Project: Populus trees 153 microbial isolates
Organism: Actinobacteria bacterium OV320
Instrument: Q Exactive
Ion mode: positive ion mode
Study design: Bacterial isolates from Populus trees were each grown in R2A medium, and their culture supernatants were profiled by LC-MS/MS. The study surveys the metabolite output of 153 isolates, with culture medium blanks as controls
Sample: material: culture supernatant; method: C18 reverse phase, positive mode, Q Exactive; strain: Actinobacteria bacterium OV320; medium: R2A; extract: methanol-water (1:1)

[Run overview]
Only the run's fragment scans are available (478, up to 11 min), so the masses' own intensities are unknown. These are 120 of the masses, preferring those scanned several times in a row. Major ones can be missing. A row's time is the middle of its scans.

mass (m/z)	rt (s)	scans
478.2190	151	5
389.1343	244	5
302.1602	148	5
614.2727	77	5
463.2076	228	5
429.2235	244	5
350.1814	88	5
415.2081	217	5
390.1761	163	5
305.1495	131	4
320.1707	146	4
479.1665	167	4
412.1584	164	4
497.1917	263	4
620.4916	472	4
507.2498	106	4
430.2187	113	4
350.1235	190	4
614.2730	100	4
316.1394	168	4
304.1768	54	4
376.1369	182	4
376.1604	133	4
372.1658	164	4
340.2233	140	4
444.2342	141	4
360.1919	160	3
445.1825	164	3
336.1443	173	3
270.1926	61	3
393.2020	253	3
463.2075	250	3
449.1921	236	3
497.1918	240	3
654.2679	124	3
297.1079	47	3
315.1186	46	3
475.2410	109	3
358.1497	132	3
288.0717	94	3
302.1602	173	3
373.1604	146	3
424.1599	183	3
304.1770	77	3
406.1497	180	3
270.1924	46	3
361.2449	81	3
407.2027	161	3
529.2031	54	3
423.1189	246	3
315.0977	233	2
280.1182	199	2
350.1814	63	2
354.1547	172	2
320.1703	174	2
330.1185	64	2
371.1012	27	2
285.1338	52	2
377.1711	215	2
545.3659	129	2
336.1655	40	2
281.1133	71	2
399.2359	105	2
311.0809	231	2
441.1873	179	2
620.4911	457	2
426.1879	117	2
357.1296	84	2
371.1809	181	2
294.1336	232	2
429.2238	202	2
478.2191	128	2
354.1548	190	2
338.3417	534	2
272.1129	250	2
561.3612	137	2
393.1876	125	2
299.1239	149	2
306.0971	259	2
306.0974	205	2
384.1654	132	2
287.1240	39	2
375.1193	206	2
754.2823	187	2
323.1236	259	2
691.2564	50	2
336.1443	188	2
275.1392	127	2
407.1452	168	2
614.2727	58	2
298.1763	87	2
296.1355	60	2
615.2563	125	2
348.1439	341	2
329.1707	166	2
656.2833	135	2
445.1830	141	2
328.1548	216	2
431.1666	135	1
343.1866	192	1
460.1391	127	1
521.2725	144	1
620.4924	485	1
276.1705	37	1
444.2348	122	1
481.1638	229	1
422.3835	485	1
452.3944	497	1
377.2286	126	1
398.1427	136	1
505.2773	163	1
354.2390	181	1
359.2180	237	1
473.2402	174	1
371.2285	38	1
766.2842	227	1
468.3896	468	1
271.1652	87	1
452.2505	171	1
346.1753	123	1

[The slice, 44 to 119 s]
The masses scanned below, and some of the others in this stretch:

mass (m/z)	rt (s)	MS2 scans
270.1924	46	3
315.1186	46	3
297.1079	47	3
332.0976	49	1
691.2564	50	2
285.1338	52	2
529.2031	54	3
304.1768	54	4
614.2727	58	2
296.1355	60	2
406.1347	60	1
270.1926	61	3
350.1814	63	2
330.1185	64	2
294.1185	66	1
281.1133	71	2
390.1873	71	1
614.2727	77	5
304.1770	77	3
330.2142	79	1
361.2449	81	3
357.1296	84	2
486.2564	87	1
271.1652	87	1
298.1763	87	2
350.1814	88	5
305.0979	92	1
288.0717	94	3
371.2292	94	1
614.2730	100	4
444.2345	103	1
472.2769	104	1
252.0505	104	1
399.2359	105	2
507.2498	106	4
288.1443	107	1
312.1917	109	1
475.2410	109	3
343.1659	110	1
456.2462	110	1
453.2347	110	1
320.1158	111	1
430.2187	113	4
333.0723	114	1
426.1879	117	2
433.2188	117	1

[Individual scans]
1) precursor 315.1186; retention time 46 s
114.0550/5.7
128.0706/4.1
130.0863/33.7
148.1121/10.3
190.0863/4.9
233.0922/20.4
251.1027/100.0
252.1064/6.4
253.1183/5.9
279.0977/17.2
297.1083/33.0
Ion formula C13H19N2O7+; adduct and structure open. Confidence 0.98.
Peaks:
  114.0550 = C5H8NO2+
  128.0706 = C6H10NO2+
  130.0863 = C6H12NO2+
  148.1121 = C10H14N+
  190.0863 = C11H12NO2+
  233.0922 = C12H13N2O3+
  251.1027 = C12H15N2O4+
  253.1183 = C12H17N2O4+
  279.0977 = C13H15N2O5+
  297.1083 = C13H17N2O6+

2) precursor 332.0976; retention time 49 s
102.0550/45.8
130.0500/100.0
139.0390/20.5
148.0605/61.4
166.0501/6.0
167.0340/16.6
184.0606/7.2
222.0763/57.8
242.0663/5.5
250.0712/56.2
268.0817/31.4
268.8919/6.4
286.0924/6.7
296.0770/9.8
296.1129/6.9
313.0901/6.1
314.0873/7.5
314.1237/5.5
Ion formula C13H18NO9+; adduct and structure open. Confidence 1.00. Likely class: Carboxylic acids and derivatives.
Peaks:
  102.0550 = C4H8NO2+
  130.0500 = C5H8NO3+
  139.0390 = C7H7O3+
  148.0605 = C5H10NO4+
  166.0501 = C8H8NO3+
  167.0340 = C8H7O4+
  184.0606 = C8H10NO4+
  222.0763 = C11H12NO4+
  242.0663 = C10H12NO6+
  250.0712 = C12H12NO5+
  268.0817 = C12H14NO6+
  286.0924 = C12H16NO7+
  296.0770 = C13H14NO7+
  314.0873 = C13H16NO8+

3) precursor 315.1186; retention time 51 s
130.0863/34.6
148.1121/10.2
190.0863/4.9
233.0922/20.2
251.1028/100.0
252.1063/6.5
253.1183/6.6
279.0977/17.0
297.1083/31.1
Ion formula C13H19N2O7+; adduct and structure open. Confidence 0.98.
Peaks:
  130.0863 = C6H12NO2+
  148.1121 = C10H14N+
  190.0863 = C11H12NO2+
  233.0922 = C12H13N2O3+
  251.1028 = C12H15N2O4+
  253.1183 = C12H17N2O4+
  279.0977 = C13H15N2O5+
  297.1083 = C13H17N2O6+

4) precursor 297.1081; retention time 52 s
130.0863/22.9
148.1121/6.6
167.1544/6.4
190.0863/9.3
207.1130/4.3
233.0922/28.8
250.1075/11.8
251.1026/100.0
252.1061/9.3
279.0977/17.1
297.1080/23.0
Ion formula C13H17N2O6+; adduct and structure open. Confidence 1.00. Likely class: Carboxylic acids and derivatives.
Peaks:
  130.0863 = C6H12NO2+
  148.1121 = C10H14N+
  190.0863 = C11H12NO2+
  207.1130 = C11H15N2O2+
  233.0922 = C12H13N2O3+
  251.1026 = C12H15N2O4+
  279.0977 = C13H15N2O5+
  297.1080 = C13H17N2O6+ (precursor)

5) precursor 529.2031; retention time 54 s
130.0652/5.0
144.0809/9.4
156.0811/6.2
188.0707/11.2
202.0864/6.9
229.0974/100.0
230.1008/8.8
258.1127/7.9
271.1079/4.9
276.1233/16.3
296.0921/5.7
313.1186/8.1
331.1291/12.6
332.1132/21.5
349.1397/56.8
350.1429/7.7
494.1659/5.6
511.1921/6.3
C23H33N2O12+; most likely C23H32N2O12 as [M+H]+. No structure assigned. Confidence 0.99.
Peaks:
  130.0652 = C9H8N+
  144.0809 = C10H10N+
  156.0811 = C11H10N+
  188.0707 = C11H10NO2+
  202.0864 = C12H12NO2+
  229.0974 = C13H13N2O2+
  258.1127 = C15H16NO3+
  271.1079 = C15H15N2O3+
  276.1233 = C15H18NO4+
  331.1291 = C17H19N2O5+
  332.1132 = C17H18NO6+
  349.1397 = C17H21N2O6+
  494.1659 = C23H28NO11+
  511.1921 = C23H31N2O11+

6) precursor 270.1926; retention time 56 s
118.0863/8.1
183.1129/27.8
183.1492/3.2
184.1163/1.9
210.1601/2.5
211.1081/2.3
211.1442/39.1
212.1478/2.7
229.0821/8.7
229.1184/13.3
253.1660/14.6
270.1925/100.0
C12H24N5O2+; most likely C12H23N5O2 as [M+H]+. No structure assigned. Confidence 0.95. Likely class: Carboxylic acids and derivatives.
Chance of each structure for C12H23N5O2 [M+H]+:
  cyclo(L-Leu-Arg), CC(C)CC1NC(=O)C(CCCNC(=N)N)NC1=O, p=0.50
  CCC(C)C1NC(=O)C(CCCNC(=N)N)NC1=O (in silico), p=0.06
  not listed, p=0.44
Peaks:
  118.0863 = C5H12NO2+
  183.1129 = C9H15N2O2+
  183.1492 = C10H19N2O+
  210.1601 = C11H20N3O+
  211.1442 = C11H19N2O2+
  253.1660 = C12H21N4O2+
  270.1925 = C12H24N5O2+ (precursor)

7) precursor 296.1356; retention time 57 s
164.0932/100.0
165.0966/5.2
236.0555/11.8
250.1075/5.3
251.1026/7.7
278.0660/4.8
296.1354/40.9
C12H18N5O4+; most likely C12H17N5O4 as [M+H]+. No structure assigned. Confidence 0.94.
Chance of each structure for C12H17N5O4 [M+H]+:
  N6,N6-Dimethyladenosine, CN(C)c1ncnc2c1ncn2C1OC(CO)C(O)C1O, p=0.13
  n6-ethyladenosine, CCNc1ncnc2c1ncn2C1OC(CO)C(O)C1O, p=0.04
  not listed, p=0.83
Peaks:
  164.0932 = C7H10N5+
  296.1354 = C12H18N5O4+ (precursor)

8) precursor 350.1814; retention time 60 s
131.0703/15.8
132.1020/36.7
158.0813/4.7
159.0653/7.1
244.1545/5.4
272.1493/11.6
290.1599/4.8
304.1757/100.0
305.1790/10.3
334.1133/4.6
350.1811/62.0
Tentative composition C15H28NO8+. Confidence 0.81. Likely class: Carboxylic acids and derivatives.
Peaks:
  131.0703 = C6H11O3+
  132.1020 = C6H14NO2+
  158.0813 = C7H12NO3+
  159.0653 = C7H11O4+
  244.1545 = C12H22NO4+
  272.1493 = C13H22NO5+
  290.1599 = C13H24NO6+
  304.1757 = C14H26NO6+
  350.1811 = C15H28NO8+ (precursor)

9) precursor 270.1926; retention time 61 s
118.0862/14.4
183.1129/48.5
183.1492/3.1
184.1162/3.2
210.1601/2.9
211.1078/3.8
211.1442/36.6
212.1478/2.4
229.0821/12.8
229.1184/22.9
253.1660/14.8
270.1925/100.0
C12H24N5O2+; most likely C12H23N5O2 as [M+H]+. No structure assigned. Confidence 0.95.
Chance of each structure for C12H23N5O2 [M+H]+:
  cyclo(L-Leu-Arg), CC(C)CC1NC(=O)C(CCCNC(=N)N)NC1=O, p=0.50
  CCC(C)C1NC(=O)C(CCCNC(=N)N)NC1=O (in silico), p=0.06
  not listed, p=0.44
Peaks:
  118.0862 = C5H12NO2+
  183.1129 = C9H15N2O2+
  183.1492 = C10H19N2O+
  210.1601 = C11H20N3O+
  211.1442 = C11H19N2O2+
  253.1660 = C12H21N4O2+
  270.1925 = C12H24N5O2+ (precursor)

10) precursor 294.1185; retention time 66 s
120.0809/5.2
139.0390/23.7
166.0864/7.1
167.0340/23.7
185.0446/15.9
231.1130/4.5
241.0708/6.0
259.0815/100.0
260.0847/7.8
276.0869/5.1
C11H20NO8+; most likely C11H16O8 as [M+NH4]+. No structure assigned. Confidence 0.98.
Peaks:
  139.0390 = C7H7O3+
  166.0864 = C9H12NO2+
  167.0340 = C8H7O4+
  185.0446 = C8H9O5+
  241.0708 = C11H13O6+
  259.0815 = C11H15O7+

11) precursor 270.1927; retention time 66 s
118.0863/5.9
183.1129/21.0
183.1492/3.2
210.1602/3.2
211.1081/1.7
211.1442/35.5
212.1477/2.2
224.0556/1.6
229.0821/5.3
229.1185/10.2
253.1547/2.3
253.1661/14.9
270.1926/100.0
C12H24N5O2+; most likely C12H23N5O2 as [M+H]+. No structure assigned. Confidence 0.93. Likely class: Carboxylic acids and derivatives.
Chance of each structure for C12H23N5O2 [M+H]+:
  cyclo(L-Leu-Arg), CC(C)CC1NC(=O)C(CCCNC(=N)N)NC1=O, p=0.50
  CCC(C)C1NC(=O)C(CCCNC(=N)N)NC1=O (in silico), p=0.06
  not listed, p=0.44
Peaks:
  118.0863 = C5H12NO2+
  183.1129 = C9H15N2O2+
  183.1492 = C10H19N2O+
  210.1602 = C11H20N3O+
  211.1442 = C11H19N2O2+
  253.1661 = C12H21N4O2+
  270.1926 = C12H24N5O2+ (precursor)

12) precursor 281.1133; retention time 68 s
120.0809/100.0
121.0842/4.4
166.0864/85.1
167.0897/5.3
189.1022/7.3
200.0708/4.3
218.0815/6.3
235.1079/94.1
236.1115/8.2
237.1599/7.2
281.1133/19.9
[M+H]+ of C13H16N2O5. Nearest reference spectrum Asp-Phe, NC(CC(=O)O)C(O)=NC(Cc1ccccc1)C(=O)O; the fit is partial, so an isomer is as likely.
Peaks:
  120.0809 = C8H10N+
  166.0864 = C9H12NO2+
  200.0708 = C12H10NO2+
  235.1079 = C12H15N2O3+
  281.1133 = C13H17N2O5+ (precursor)

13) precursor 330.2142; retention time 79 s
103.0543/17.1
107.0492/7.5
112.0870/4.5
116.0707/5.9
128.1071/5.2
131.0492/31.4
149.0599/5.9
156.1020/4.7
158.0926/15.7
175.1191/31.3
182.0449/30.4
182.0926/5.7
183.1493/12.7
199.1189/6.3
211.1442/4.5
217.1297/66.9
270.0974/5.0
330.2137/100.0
C14H28N5O4+; most likely C14H27N5O4 as [M+H]+. No structure assigned. Confidence 0.97.
Peaks:
  103.0543 = C8H7+
  107.0492 = C7H7O+
  112.0870 = C5H10N3+
  116.0707 = C5H10NO2+
  128.1071 = C7H14NO+
  131.0492 = C9H7O+
  149.0599 = C9H9O2+
  156.1020 = C8H14NO2+
  158.0926 = C6H12N3O2+
  175.1191 = C6H15N4O2+
  182.0926 = C8H12N3O2+
  183.1493 = C10H19N2O+
  199.1189 = C8H15N4O2+
  211.1442 = C11H19N2O2+
  217.1297 = C8H17N4O3+
  330.2137 = C14H28N5O4+ (precursor)

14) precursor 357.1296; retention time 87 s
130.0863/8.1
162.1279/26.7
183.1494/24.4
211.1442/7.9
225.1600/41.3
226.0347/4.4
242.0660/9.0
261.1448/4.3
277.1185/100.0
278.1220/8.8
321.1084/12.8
Level 4: C15H20N2O8 | [M+H]+.
Peaks:
  130.0863 = C6H12NO2+
  162.1279 = C11H16N+
  211.1442 = C11H19N2O2+
  225.1600 = C12H21N2O2+
  226.0347 = C9H8NO6+
  242.0660 = C10H12NO6+
  277.1185 = C14H17N2O4+
  321.1084 = C15H17N2O6+

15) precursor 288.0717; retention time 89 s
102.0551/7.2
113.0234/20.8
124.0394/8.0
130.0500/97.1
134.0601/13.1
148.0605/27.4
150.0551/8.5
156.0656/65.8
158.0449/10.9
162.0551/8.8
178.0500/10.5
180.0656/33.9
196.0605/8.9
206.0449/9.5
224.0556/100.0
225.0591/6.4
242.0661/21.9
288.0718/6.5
Ion formula C11H14NO8+; adduct and structure open. Confidence 1.00. Likely class: Carboxylic acids and derivatives.
Peaks:
  102.0551 = C4H8NO2+
  113.0234 = C5H5O3+
  124.0394 = C6H6NO2+
  130.0500 = C5H8NO3+
  134.0601 = C8H8NO+
  148.0605 = C5H10NO4+
  150.0551 = C8H8NO2+
  156.0656 = C7H10NO3+
  158.0449 = C6H8NO4+
  162.0551 = C9H8NO2+
  178.0500 = C9H8NO3+
  180.0656 = C9H10NO3+
  196.0605 = C9H10NO4+
  206.0449 = C10H8NO4+
  224.0556 = C10H10NO5+
  242.0661 = C10H12NO6+
  288.0718 = C11H14NO8+ (precursor)

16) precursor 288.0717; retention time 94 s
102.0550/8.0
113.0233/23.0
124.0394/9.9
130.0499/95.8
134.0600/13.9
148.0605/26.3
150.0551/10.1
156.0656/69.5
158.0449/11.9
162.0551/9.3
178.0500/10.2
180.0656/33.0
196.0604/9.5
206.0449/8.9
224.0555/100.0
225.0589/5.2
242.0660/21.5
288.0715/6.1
Ion formula C11H14NO8+; adduct and structure open. Confidence 1.00. Likely class: Carboxylic acids and derivatives.
Peaks:
  102.0550 = C4H8NO2+
  113.0233 = C5H5O3+
  124.0394 = C6H6NO2+
  130.0499 = C5H8NO3+
  134.0600 = C8H8NO+
  148.0605 = C5H10NO4+
  150.0551 = C8H8NO2+
  156.0656 = C7H10NO3+
  158.0449 = C6H8NO4+
  162.0551 = C9H8NO2+
  178.0500 = C9H8NO3+
  180.0656 = C9H10NO3+
  196.0604 = C9H10NO4+
  206.0449 = C10H8NO4+
  224.0555 = C10H10NO5+
  242.0660 = C10H12NO6+
  288.0715 = C11H14NO8+ (precursor)

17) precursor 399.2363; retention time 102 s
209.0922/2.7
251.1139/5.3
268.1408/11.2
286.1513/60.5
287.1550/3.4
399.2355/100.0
C17H31N6O5+; most likely C17H30N6O5 as [M+H]+. No structure assigned. Confidence 0.97.
Peaks:
  209.0922 = C10H13N2O3+
  251.1139 = C11H15N4O3+
  268.1408 = C11H18N5O3+
  286.1513 = C11H20N5O4+
  399.2355 = C17H31N6O5+ (precursor)

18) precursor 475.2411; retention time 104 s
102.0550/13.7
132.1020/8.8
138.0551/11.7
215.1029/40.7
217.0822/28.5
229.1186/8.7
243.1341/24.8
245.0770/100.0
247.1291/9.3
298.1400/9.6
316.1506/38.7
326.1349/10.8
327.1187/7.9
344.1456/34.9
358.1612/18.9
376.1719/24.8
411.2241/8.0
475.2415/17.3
C20H35N4O9+; most likely C20H34N4O9 as [M+H]+. No structure assigned. Confidence 0.98. Likely class: Polypeptides.
Peaks:
  102.0550 = C4H8NO2+
  132.1020 = C6H14NO2+
  138.0551 = C7H8NO2+
  215.1029 = C9H15N2O4+
  217.0822 = C8H13N2O5+
  229.1186 = C10H17N2O4+
  243.1341 = C11H19N2O4+
  245.0770 = C9H13N2O6+
  247.1291 = C10H19N2O5+
  298.1400 = C13H20N3O5+
  316.1506 = C13H22N3O6+
  326.1349 = C14H20N3O6+
  327.1187 = C14H19N2O7+
  344.1456 = C14H22N3O7+
  358.1612 = C15H24N3O7+
  376.1719 = C15H26N3O8+
  411.2241 = C19H31N4O6+
  475.2415 = C20H35N4O9+ (precursor)

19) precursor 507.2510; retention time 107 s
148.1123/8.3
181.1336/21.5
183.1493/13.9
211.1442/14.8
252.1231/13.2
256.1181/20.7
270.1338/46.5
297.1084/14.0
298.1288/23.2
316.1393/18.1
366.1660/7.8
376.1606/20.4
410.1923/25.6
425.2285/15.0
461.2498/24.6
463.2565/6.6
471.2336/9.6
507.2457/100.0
Fragments with one fitting formula: 148.1123 C10H14N+.

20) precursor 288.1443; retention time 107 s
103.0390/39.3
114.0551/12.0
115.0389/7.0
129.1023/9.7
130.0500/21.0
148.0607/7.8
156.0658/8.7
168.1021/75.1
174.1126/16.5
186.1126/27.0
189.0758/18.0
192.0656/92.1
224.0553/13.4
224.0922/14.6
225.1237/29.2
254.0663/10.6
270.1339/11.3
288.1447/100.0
C13H22NO6+; most likely C13H21NO6 as [M+H]+. No structure assigned. Confidence 0.83. Likely class: Carboxylic acids and derivatives.
Peaks:
  103.0390 = C4H7O3+
  114.0551 = C5H8NO2+
  115.0389 = C5H7O3+
  130.0500 = C5H8NO3+
  148.0607 = C5H10NO4+
  156.0658 = C7H10NO3+
  168.1021 = C9H14NO2+
  174.1126 = C8H16NO3+
  186.1126 = C9H16NO3+
  189.0758 = C8H13O5+
  192.0656 = C10H10NO3+
  224.0922 = C11H14NO4+
  270.1339 = C13H20NO5+
  288.1447 = C13H22NO6+ (precursor)

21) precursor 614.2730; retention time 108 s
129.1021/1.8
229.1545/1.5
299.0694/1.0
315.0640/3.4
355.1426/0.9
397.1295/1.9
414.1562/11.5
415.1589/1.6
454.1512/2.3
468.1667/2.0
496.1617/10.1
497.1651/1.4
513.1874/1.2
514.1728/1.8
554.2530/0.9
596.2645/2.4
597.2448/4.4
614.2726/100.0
Neutral losses: H2O to 596.2645. Fragments with one fitting formula: 129.1021 C6H13N2O+. Candidate ion formulas, none certain: C32H36N7O6+, score 0.25; C31H40N3O10+, score 0.17.

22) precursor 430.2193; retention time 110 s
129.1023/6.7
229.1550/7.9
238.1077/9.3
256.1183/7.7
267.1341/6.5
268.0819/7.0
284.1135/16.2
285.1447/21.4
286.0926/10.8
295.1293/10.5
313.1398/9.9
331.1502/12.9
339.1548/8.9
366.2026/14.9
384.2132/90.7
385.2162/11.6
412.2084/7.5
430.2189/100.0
C19H32N3O8+; most likely C19H31N3O8 as [M+H]+. No structure assigned. Confidence 0.96. Likely class: Carboxylic acids and derivatives.
Peaks:
  129.1023 = C6H13N2O+
  229.1550 = C11H21N2O3+
  238.1077 = C12H16NO4+
  256.1183 = C12H18NO5+
  267.1341 = C13H19N2O4+
  268.0819 = C12H14NO6+
  284.1135 = C13H18NO6+
  285.1447 = C13H21N2O5+
  286.0926 = C12H16NO7+
  295.1293 = C14H19N2O5+
  313.1398 = C14H21N2O6+
  331.1502 = C14H23N2O7+
  339.1548 = C16H23N2O6+
  366.2026 = C18H28N3O5+
  384.2132 = C18H30N3O6+
  412.2084 = C19H30N3O7+
  430.2189 = C19H32N3O8+ (precursor)

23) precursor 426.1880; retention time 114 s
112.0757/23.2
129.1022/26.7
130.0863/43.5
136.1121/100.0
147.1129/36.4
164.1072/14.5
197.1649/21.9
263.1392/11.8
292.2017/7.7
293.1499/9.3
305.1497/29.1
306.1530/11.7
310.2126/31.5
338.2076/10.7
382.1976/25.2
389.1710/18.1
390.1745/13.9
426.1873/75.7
Neutral losses: CO2 to 382.1976. Fragments with one fitting formula: 164.1072 C10H14NO+, 147.1129 C6H15N2O2+, 136.1121 C9H14N+, 130.0863 C6H12NO2+, 129.1022 C6H13N2O+, 112.0757 C6H10NO+. Candidate ion formulas, none certain: C19H28N3O8+, score 0.15.

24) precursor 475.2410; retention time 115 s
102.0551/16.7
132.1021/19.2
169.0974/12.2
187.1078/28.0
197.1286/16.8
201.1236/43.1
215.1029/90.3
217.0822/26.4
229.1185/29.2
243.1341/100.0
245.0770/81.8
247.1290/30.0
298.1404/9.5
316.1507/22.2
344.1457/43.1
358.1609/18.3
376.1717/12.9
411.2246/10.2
C20H35N4O9+; most likely C20H34N4O9 as [M+H]+. No structure assigned. Confidence 0.98. Likely class: Polypeptides.
Peaks:
  102.0551 = C4H8NO2+
  132.1021 = C6H14NO2+
  169.0974 = C8H13N2O2+
  187.1078 = C8H15N2O3+
  197.1286 = C10H17N2O2+
  201.1236 = C9H17N2O3+
  215.1029 = C9H15N2O4+
  217.0822 = C8H13N2O5+
  229.1185 = C10H17N2O4+
  243.1341 = C11H19N2O4+
  245.0770 = C9H13N2O6+
  247.1290 = C10H19N2O5+
  298.1404 = C13H20N3O5+
  316.1507 = C13H22N3O6+
  344.1457 = C14H22N3O7+
  358.1609 = C15H24N3O7+
  376.1717 = C15H26N3O8+
  411.2246 = C19H31N4O6+

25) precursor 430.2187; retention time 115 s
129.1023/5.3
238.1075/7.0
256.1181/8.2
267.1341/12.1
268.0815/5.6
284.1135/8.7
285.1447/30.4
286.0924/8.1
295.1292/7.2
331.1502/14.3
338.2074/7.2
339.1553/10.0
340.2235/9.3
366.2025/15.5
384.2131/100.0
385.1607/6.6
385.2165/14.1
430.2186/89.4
C19H32N3O8+; most likely C19H31N3O8 as [M+H]+. No structure assigned. Confidence 0.96. Likely class: Carboxylic acids and derivatives.
Peaks:
  129.1023 = C6H13N2O+
  238.1075 = C12H16NO4+
  256.1181 = C12H18NO5+
  267.1341 = C13H19N2O4+
  268.0815 = C12H14NO6+
  284.1135 = C13H18NO6+
  285.1447 = C13H21N2O5+
  286.0924 = C12H16NO7+
  295.1292 = C14H19N2O5+
  331.1502 = C14H23N2O7+
  338.2074 = C17H28N3O4+
  339.1553 = C16H23N2O6+
  340.2235 = C17H30N3O4+
  366.2025 = C18H28N3O5+
  384.2131 = C18H30N3O6+
  385.1607 = C17H25N2O8+
  430.2186 = C19H32N3O8+ (precursor)

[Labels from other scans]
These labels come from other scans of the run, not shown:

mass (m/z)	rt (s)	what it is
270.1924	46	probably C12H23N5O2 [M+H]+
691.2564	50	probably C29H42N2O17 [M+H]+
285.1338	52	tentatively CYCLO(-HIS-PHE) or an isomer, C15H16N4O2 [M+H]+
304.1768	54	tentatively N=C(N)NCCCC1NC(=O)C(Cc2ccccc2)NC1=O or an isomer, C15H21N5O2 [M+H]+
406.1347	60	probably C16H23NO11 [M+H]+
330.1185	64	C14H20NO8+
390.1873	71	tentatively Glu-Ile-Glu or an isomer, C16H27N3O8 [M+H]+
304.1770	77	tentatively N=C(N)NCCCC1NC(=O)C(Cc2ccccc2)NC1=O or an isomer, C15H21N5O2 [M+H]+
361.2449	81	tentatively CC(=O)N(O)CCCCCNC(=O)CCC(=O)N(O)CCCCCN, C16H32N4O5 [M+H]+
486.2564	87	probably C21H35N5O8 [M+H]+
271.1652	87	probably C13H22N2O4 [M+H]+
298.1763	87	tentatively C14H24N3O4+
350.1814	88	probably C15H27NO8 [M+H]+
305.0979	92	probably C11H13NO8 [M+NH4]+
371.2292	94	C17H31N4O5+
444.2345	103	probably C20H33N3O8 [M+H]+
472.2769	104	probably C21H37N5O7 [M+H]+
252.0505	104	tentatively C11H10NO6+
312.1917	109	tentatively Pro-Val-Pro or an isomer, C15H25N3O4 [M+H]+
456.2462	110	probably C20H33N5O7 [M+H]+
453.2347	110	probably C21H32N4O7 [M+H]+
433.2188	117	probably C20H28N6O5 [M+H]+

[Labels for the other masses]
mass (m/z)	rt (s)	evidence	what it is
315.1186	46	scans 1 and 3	C13H19N2O7+
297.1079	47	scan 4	C13H17N2O6+
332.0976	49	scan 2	C13H18NO9+
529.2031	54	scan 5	probably C23H32N2O12 [M+H]+
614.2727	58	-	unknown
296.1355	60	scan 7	probably C12H17N5O4 [M+H]+
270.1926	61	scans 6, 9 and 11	probably C12H23N5O2 [M+H]+
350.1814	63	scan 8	tentatively C15H28NO8+
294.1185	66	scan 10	probably C11H16O8 [M+NH4]+
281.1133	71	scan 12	tentatively Asp-Phe or an isomer, C13H16N2O5 [M+H]+
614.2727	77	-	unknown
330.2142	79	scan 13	probably C14H27N5O4 [M+H]+
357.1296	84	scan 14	probably C15H20N2O8 [M+H]+
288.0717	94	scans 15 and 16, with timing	probably [M+H]+ of the molecule that gives 305.0979 (C11H13NO8)
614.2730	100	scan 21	unknown
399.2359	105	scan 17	probably C17H30N6O5 [M+H]+
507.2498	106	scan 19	unknown
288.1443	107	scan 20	probably C13H21NO6 [M+H]+
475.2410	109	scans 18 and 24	probably C20H34N4O9 [M+H]+
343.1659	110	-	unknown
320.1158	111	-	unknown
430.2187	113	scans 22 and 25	probably C19H31N3O8 [M+H]+
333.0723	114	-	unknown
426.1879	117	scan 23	unknown

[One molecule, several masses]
- At 92 s, 2 masses probably come from one molecule, C11H13NO8: 305.0979 [M+NH4]+ and 288.0717 [M+H]+.